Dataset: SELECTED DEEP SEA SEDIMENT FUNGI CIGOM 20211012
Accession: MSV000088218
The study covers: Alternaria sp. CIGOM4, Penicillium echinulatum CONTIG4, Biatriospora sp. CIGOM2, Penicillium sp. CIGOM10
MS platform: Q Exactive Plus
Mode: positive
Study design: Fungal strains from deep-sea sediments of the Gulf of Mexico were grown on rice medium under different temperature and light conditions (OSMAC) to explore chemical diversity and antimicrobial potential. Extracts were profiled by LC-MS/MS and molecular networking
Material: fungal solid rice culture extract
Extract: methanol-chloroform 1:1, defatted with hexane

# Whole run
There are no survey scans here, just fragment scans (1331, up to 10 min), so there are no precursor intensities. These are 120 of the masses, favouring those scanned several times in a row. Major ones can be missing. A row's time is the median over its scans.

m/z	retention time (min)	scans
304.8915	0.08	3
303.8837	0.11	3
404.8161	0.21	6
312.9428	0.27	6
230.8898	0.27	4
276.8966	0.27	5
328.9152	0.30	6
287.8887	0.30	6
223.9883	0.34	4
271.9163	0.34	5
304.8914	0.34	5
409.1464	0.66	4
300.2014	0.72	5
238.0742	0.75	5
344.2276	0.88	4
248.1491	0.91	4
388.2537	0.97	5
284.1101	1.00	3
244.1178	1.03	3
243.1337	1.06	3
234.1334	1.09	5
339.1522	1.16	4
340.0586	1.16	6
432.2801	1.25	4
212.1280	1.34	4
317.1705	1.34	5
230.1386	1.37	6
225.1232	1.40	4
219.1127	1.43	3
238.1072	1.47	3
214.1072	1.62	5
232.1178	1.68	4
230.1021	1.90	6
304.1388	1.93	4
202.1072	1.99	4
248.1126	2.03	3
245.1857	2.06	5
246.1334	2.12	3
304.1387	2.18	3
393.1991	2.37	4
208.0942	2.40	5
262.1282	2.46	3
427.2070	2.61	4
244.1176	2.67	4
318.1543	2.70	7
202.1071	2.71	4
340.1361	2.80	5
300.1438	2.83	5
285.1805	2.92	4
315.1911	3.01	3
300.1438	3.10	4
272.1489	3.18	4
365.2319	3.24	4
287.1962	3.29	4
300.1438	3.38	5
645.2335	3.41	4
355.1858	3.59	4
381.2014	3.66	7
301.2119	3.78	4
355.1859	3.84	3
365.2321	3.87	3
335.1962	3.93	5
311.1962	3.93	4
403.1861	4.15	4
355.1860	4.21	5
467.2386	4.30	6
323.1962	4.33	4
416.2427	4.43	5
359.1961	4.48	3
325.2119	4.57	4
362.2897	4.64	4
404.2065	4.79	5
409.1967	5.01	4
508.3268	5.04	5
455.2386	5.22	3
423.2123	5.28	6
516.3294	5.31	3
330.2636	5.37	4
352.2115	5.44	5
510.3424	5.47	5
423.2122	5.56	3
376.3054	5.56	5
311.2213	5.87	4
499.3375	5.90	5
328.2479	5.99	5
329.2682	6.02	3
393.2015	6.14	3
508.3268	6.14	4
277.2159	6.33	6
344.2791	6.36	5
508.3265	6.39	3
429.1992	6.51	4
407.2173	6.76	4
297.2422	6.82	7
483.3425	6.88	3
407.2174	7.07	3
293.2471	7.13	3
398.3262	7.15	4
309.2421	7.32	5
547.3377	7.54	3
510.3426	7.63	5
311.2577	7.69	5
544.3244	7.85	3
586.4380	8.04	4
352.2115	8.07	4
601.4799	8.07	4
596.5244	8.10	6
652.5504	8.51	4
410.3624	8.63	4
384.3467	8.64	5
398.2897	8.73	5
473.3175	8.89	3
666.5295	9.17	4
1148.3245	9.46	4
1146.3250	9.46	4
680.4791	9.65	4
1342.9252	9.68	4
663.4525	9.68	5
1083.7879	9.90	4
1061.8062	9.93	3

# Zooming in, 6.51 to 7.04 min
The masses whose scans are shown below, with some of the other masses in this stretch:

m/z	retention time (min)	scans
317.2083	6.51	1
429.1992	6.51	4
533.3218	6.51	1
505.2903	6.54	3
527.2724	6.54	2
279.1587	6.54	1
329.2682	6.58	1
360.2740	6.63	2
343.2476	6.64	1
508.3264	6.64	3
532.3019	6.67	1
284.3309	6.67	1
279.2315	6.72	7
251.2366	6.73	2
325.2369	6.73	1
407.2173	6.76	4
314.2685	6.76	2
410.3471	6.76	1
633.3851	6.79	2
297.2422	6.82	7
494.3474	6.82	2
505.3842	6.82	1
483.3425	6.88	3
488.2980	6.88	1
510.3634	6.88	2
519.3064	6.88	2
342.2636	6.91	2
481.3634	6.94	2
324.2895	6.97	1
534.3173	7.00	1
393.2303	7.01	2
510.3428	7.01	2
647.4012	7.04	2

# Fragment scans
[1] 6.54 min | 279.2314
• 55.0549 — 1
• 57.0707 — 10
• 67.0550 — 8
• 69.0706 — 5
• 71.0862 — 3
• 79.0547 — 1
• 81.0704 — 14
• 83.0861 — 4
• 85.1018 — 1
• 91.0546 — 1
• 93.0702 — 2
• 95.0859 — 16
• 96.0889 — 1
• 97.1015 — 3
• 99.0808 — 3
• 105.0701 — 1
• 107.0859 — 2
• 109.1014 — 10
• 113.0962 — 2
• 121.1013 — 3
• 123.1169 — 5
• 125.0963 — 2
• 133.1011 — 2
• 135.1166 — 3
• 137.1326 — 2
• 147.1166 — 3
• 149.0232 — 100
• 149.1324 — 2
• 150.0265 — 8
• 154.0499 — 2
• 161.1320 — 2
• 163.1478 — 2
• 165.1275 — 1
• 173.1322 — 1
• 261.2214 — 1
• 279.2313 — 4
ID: Fragment formulas: 95.0859 C7H11+, 81.0704 C6H9+. Composition C18H31O2+; not identified further. Much of the strong signal is not assigned to this ion.

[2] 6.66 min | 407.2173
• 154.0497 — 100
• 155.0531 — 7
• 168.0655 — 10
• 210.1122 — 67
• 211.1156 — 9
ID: Low-mass fragments fit 168.0655 C8H10NO3+, 154.0497 C7H8NO3+. No formula scored well. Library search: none.

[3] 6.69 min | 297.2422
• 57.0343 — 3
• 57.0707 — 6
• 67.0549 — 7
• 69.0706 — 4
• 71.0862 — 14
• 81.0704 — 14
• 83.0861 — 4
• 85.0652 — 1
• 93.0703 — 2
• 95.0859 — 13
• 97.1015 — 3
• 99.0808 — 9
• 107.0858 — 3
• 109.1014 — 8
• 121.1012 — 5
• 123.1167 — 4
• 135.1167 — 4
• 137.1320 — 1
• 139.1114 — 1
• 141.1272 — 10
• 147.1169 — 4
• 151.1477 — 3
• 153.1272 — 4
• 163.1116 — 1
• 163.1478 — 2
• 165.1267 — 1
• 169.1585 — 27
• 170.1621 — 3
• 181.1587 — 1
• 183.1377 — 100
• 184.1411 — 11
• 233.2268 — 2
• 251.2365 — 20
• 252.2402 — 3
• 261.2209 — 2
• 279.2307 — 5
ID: Neutral losses: CH2O2 to 251.2365. Fragments: 251.2365 C17H31O+, 183.1377 C11H19O2+, 169.1585 C11H21O+, 81.0704 C6H9+. C18H33O3+; most likely C18H32O3 as [M+H]+. No structure assigned.

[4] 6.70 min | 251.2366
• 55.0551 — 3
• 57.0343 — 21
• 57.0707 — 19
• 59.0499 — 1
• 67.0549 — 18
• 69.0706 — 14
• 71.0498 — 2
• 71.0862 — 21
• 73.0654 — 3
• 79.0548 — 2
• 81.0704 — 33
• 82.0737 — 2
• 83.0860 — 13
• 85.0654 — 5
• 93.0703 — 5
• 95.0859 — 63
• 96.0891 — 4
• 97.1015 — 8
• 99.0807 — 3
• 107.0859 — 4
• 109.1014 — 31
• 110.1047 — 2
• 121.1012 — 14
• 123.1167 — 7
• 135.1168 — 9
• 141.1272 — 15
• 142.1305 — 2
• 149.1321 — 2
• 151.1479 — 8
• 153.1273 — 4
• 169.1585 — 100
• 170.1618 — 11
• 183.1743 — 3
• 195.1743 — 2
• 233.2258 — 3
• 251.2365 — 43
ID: Fragment formulas: 169.1585 C11H21O+, 95.0859 C7H11+, 81.0704 C6H9+. C17H31O+; most likely C17H30O as [M+H]+. No structure assigned. Class: Organooxygen compounds.
Possible structures for C17H30O [M+H]+ (probability):
- 11% CCCCCCCCC(=O)C=CC1CCCCC1 (in silico)
- 89% none of these

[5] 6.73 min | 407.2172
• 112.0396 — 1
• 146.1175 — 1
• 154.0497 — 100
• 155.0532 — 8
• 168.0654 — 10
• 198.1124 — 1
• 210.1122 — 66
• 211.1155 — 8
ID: Low-mass fragments fit 168.0654 C8H10NO3+, 154.0497 C7H8NO3+. No formula scored well. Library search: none.

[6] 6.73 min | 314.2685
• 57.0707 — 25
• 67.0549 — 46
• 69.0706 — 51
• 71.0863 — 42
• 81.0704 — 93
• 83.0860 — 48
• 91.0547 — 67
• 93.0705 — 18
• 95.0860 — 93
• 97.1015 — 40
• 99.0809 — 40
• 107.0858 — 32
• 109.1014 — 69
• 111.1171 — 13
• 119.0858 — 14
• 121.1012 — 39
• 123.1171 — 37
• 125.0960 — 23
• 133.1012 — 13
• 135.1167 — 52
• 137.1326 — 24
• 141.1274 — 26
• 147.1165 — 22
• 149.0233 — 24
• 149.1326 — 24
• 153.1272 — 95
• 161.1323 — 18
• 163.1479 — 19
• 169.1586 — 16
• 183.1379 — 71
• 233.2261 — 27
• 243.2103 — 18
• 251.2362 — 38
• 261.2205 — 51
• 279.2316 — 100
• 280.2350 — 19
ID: Elutes with scan 3, and the two masses fit one molecule, C18H32O3, as [M+H]+ there and [M+NH4]+ here. That would make the ion C18H36NO3+.

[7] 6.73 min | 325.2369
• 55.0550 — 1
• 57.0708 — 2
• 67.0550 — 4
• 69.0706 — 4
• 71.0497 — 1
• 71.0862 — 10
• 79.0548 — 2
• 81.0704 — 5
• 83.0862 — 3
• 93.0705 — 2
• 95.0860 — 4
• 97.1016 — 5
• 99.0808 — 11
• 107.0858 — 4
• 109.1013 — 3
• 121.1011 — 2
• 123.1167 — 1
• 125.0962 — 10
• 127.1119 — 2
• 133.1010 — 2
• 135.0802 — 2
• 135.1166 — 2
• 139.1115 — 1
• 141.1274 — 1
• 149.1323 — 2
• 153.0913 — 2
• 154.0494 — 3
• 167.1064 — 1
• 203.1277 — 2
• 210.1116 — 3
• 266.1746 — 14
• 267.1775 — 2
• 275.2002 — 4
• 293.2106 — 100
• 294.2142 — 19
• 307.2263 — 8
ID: Neutral losses: CH4O to 293.2106. Peaks explained: 125.0962 C8H13O+, 99.0808 C6H11O+, 97.1016 C7H13+, 95.0860 C7H11+, 81.0704 C6H9+, 71.0862 C5H11+. Composition C19H33O4+; not identified further.

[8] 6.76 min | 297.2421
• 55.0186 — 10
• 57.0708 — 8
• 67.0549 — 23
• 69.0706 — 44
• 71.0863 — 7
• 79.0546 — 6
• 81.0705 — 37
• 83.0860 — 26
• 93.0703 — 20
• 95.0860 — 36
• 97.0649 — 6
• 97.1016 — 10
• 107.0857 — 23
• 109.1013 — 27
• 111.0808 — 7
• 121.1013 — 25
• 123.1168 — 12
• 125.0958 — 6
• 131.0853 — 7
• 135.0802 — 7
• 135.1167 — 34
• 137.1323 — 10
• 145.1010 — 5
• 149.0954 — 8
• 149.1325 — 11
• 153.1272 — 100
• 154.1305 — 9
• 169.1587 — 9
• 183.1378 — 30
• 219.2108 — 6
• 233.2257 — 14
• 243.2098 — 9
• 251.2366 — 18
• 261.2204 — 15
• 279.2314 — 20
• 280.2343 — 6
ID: Neutral losses: H2O to 279.2314, CH2O2 to 251.2366, CH2O2 + H2O to 233.2257. Probably FA 18:2;O, C18H32O3, as [M+H]+.

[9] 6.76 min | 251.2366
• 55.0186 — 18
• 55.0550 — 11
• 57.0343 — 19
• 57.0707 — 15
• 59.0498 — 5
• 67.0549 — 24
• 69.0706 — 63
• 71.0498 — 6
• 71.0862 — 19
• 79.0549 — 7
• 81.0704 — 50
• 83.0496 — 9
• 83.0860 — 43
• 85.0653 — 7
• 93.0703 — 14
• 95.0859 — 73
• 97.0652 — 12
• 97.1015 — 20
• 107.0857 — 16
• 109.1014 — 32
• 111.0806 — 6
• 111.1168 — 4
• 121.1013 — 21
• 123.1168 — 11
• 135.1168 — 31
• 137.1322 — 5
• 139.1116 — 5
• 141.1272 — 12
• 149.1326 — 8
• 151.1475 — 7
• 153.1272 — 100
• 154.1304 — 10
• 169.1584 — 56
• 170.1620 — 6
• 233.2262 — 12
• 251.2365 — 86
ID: Peaks explained: 169.1584 C11H21O+, 153.1272 C10H17O+, 95.0859 C7H11+, 83.0860 C6H11+, 81.0704 C6H9+, 69.0706 C5H9+. Composition C17H31O+; not identified further.

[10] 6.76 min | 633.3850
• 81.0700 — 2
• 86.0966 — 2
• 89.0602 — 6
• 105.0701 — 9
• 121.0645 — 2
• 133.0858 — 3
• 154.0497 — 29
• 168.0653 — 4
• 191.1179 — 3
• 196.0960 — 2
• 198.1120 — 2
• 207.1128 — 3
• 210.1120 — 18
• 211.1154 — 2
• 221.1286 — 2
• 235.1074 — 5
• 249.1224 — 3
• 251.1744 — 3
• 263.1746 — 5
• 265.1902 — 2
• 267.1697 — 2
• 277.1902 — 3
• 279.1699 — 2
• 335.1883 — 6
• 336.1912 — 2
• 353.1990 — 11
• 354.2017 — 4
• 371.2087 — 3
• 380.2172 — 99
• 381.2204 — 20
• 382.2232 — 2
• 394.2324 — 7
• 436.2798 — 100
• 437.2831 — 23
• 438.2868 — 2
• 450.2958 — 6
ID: Low-mass fragments fit 105.0701 C8H9+, 89.0602 C4H9O2+. No formula scored well. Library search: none.

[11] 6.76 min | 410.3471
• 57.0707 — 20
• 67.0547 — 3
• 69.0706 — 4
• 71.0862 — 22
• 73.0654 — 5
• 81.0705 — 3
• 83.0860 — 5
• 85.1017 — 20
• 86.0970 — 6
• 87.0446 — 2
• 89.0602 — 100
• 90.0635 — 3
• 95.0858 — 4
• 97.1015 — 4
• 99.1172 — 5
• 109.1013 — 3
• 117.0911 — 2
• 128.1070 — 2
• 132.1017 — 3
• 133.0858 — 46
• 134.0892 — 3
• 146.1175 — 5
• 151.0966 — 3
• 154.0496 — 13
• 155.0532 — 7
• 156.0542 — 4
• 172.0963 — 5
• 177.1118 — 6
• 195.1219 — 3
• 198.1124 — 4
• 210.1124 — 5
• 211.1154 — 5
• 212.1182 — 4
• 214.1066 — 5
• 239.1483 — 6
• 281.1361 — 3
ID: Fragments: 85.1017 C6H13+, 71.0862 C5H11+, 57.0707 C4H9+. Tentatively 2-[2-[2-[2-(2-undecoxyethoxy)ethoxy]ethoxy]ethoxy]ethanol, CCCCCCCCCCCOCCOCCOCCOCCOCCO or a related isomer (C21H44O6, [M+NH4]+).

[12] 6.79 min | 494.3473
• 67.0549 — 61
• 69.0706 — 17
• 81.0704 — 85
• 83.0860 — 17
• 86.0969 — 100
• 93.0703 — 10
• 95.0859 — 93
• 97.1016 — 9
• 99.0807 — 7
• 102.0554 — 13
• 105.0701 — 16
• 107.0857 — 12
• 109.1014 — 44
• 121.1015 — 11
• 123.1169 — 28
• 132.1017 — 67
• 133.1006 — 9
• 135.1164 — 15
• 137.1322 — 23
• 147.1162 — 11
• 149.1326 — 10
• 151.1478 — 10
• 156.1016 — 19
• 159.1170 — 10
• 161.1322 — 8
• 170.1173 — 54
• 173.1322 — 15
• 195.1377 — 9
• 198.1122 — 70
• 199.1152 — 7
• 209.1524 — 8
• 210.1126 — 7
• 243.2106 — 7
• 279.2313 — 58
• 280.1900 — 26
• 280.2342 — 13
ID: Ranked ion formulas (unconfirmed): C28H48NO6+ 0.52. If C28H48NO6+: peaks explained: 198.1122 C10H16NO3+, 132.1017 C6H14NO2+, 95.0859 C7H11+, 86.0969 C5H12N+, 81.0704 C6H9+, 67.0549 C5H7+. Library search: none.

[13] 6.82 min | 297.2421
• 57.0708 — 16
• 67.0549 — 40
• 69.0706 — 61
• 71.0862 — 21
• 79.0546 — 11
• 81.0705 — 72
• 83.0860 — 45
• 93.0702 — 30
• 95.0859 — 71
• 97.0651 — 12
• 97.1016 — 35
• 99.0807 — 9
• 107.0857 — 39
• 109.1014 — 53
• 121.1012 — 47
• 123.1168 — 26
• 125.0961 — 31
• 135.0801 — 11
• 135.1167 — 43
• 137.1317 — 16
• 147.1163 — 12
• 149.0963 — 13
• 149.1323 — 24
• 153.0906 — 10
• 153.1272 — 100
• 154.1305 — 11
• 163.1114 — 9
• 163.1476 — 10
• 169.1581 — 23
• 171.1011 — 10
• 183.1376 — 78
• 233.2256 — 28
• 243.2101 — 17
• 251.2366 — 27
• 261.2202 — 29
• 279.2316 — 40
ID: Neutral losses: H2O to 279.2316, CH2O2 to 251.2366, 3 H2O to 243.2101, CH2O2 + H2O to 233.2256. Assigned ions: 183.1376 C11H19O2+, 153.1272 C10H17O+, 109.1014 C8H13+, 95.0859 C7H11+, 81.0705 C6H9+, 69.0706 C5H9+. Probably FA 18:2;O, C18H32O3, as [M+H]+.

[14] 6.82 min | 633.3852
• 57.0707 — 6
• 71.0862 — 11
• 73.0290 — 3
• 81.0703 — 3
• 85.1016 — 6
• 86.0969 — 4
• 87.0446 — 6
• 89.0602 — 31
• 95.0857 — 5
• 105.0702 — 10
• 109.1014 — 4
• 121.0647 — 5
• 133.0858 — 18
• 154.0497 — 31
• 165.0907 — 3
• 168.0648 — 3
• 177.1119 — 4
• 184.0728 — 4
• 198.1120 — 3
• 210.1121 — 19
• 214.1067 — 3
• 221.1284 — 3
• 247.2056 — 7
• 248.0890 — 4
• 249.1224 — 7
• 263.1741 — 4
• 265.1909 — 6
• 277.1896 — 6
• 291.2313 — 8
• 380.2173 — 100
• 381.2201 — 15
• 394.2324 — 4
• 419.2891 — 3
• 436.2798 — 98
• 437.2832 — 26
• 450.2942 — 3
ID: Low-mass fragments fit 133.0858 C6H13O3+, 105.0702 C8H9+, 89.0602 C4H9O2+, 87.0446 C4H7O2+, 85.1016 C6H13+. No formula scored well. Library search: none.

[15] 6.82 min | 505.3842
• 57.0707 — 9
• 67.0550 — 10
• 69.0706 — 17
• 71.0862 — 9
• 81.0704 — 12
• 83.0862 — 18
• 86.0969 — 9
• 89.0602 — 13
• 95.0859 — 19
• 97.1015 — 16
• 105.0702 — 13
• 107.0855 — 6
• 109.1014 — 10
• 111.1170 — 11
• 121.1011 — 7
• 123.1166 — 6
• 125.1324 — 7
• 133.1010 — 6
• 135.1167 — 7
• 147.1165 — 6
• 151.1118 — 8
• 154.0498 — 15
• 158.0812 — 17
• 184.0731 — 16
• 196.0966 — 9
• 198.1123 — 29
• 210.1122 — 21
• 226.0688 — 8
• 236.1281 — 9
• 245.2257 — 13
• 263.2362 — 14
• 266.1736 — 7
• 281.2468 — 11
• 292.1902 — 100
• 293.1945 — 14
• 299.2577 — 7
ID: Low-mass fragments fit 158.0812 C7H12NO3+, 154.0498 C7H8NO3+, 97.1015 C7H13+, 95.0859 C7H11+, 83.0862 C6H11+. No formula scored well. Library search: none.

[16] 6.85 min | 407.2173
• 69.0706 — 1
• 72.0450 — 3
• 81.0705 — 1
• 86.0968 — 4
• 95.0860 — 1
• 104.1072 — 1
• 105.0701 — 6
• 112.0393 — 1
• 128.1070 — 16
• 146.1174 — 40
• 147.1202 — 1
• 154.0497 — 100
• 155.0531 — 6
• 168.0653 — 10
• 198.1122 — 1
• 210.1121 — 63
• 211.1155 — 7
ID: Low-mass fragments fit 146.1174 C7H16NO2+, 128.1070 C7H14NO+, 105.0701 C8H9+. No formula scored well. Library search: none.

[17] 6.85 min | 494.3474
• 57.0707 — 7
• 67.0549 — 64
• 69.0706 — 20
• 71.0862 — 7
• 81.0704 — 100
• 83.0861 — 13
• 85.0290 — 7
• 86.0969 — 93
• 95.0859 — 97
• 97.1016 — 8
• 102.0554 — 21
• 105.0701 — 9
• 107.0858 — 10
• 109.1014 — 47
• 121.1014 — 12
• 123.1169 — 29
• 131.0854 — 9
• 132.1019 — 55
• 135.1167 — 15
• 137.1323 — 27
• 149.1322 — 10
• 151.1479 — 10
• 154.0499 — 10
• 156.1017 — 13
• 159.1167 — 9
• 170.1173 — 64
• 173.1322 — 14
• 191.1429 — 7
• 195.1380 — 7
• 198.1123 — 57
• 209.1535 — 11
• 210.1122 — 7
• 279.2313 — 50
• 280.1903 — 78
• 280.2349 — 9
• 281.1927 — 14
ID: Low-mass fragments fit 132.1019 C6H14NO2+, 109.1014 C8H13+, 95.0859 C7H11+, 86.0969 C5H12N+, 81.0704 C6H9+. Ranked ion formulas (unconfirmed): C28H48NO6+ 0.75. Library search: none.

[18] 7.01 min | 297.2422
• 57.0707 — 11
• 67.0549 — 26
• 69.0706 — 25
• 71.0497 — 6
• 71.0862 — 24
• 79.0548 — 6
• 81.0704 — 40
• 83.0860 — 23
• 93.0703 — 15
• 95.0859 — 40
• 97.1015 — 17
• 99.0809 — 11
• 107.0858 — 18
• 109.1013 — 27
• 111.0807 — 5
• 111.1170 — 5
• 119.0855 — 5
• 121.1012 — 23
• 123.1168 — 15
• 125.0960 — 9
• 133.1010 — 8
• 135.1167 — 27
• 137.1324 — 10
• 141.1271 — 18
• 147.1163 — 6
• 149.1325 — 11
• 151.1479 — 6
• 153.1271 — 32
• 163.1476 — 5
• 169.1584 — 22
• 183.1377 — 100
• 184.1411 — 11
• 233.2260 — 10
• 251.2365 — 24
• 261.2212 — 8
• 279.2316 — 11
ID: Peaks explained: 183.1377 C11H19O2+, 153.1271 C10H17O+, 95.0859 C7H11+, 81.0704 C6H9+. Composition C18H33O3+; not identified further.

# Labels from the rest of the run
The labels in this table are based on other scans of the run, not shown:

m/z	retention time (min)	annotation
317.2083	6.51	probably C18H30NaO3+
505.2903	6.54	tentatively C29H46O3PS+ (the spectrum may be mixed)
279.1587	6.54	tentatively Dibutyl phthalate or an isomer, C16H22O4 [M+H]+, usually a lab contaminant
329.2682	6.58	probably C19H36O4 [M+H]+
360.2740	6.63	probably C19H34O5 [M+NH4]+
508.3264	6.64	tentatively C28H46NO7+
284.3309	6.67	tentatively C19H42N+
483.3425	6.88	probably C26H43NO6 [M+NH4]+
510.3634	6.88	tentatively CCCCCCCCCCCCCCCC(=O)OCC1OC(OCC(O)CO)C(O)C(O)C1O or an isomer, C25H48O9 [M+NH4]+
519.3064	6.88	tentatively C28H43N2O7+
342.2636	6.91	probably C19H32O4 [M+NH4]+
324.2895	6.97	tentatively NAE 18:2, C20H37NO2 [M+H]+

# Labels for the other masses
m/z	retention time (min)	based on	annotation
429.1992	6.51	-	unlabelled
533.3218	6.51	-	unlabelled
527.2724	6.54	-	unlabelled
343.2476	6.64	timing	probably [M+H]+ of the molecule that gives 360.2740 (C19H34O5)
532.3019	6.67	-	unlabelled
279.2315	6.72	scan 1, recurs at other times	probably C18H31O2+ (the spectrum may be mixed) (perhaps background, or a peak's tail)
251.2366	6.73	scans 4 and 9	probably C17H30O [M+H]+
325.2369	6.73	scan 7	probably C19H33O4+
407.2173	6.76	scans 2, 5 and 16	unlabelled
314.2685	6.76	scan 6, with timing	probably [M+NH4]+ of the molecule that gives 297.2422 (likely FA 18:2;O)
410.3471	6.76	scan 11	tentatively 2-[2-[2-[2-(2-undecoxyethoxy)ethoxy]ethoxy]ethoxy]ethanol or an isomer, C21H44O6 [M+NH4]+, usually a lab contaminant
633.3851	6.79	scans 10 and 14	unlabelled
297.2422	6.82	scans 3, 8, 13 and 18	likely FA 18:2;O, C18H32O3 [M+H]+
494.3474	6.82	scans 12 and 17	unlabelled
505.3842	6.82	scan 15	unlabelled
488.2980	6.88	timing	probably [M+Na]+ of the molecule that gives 483.3425 (C26H43NO6)
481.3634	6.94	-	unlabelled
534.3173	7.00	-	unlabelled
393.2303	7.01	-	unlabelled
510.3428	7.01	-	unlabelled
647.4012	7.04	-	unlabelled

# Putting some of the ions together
- At 6.63 min, 2 masses probably come from one molecule, C19H34O5: 360.2740 [M+NH4]+ and 343.2476 [M+H]+.
- At 6.82 min, 2 masses probably come from one molecule, likely FA 18:2;O (C18H32O3): 297.2422 [M+H]+ and 314.2685 [M+NH4]+.
- At 6.88 min, 2 masses probably come from one molecule, C26H43NO6: 483.3425 [M+NH4]+ and 488.2980 [M+Na]+.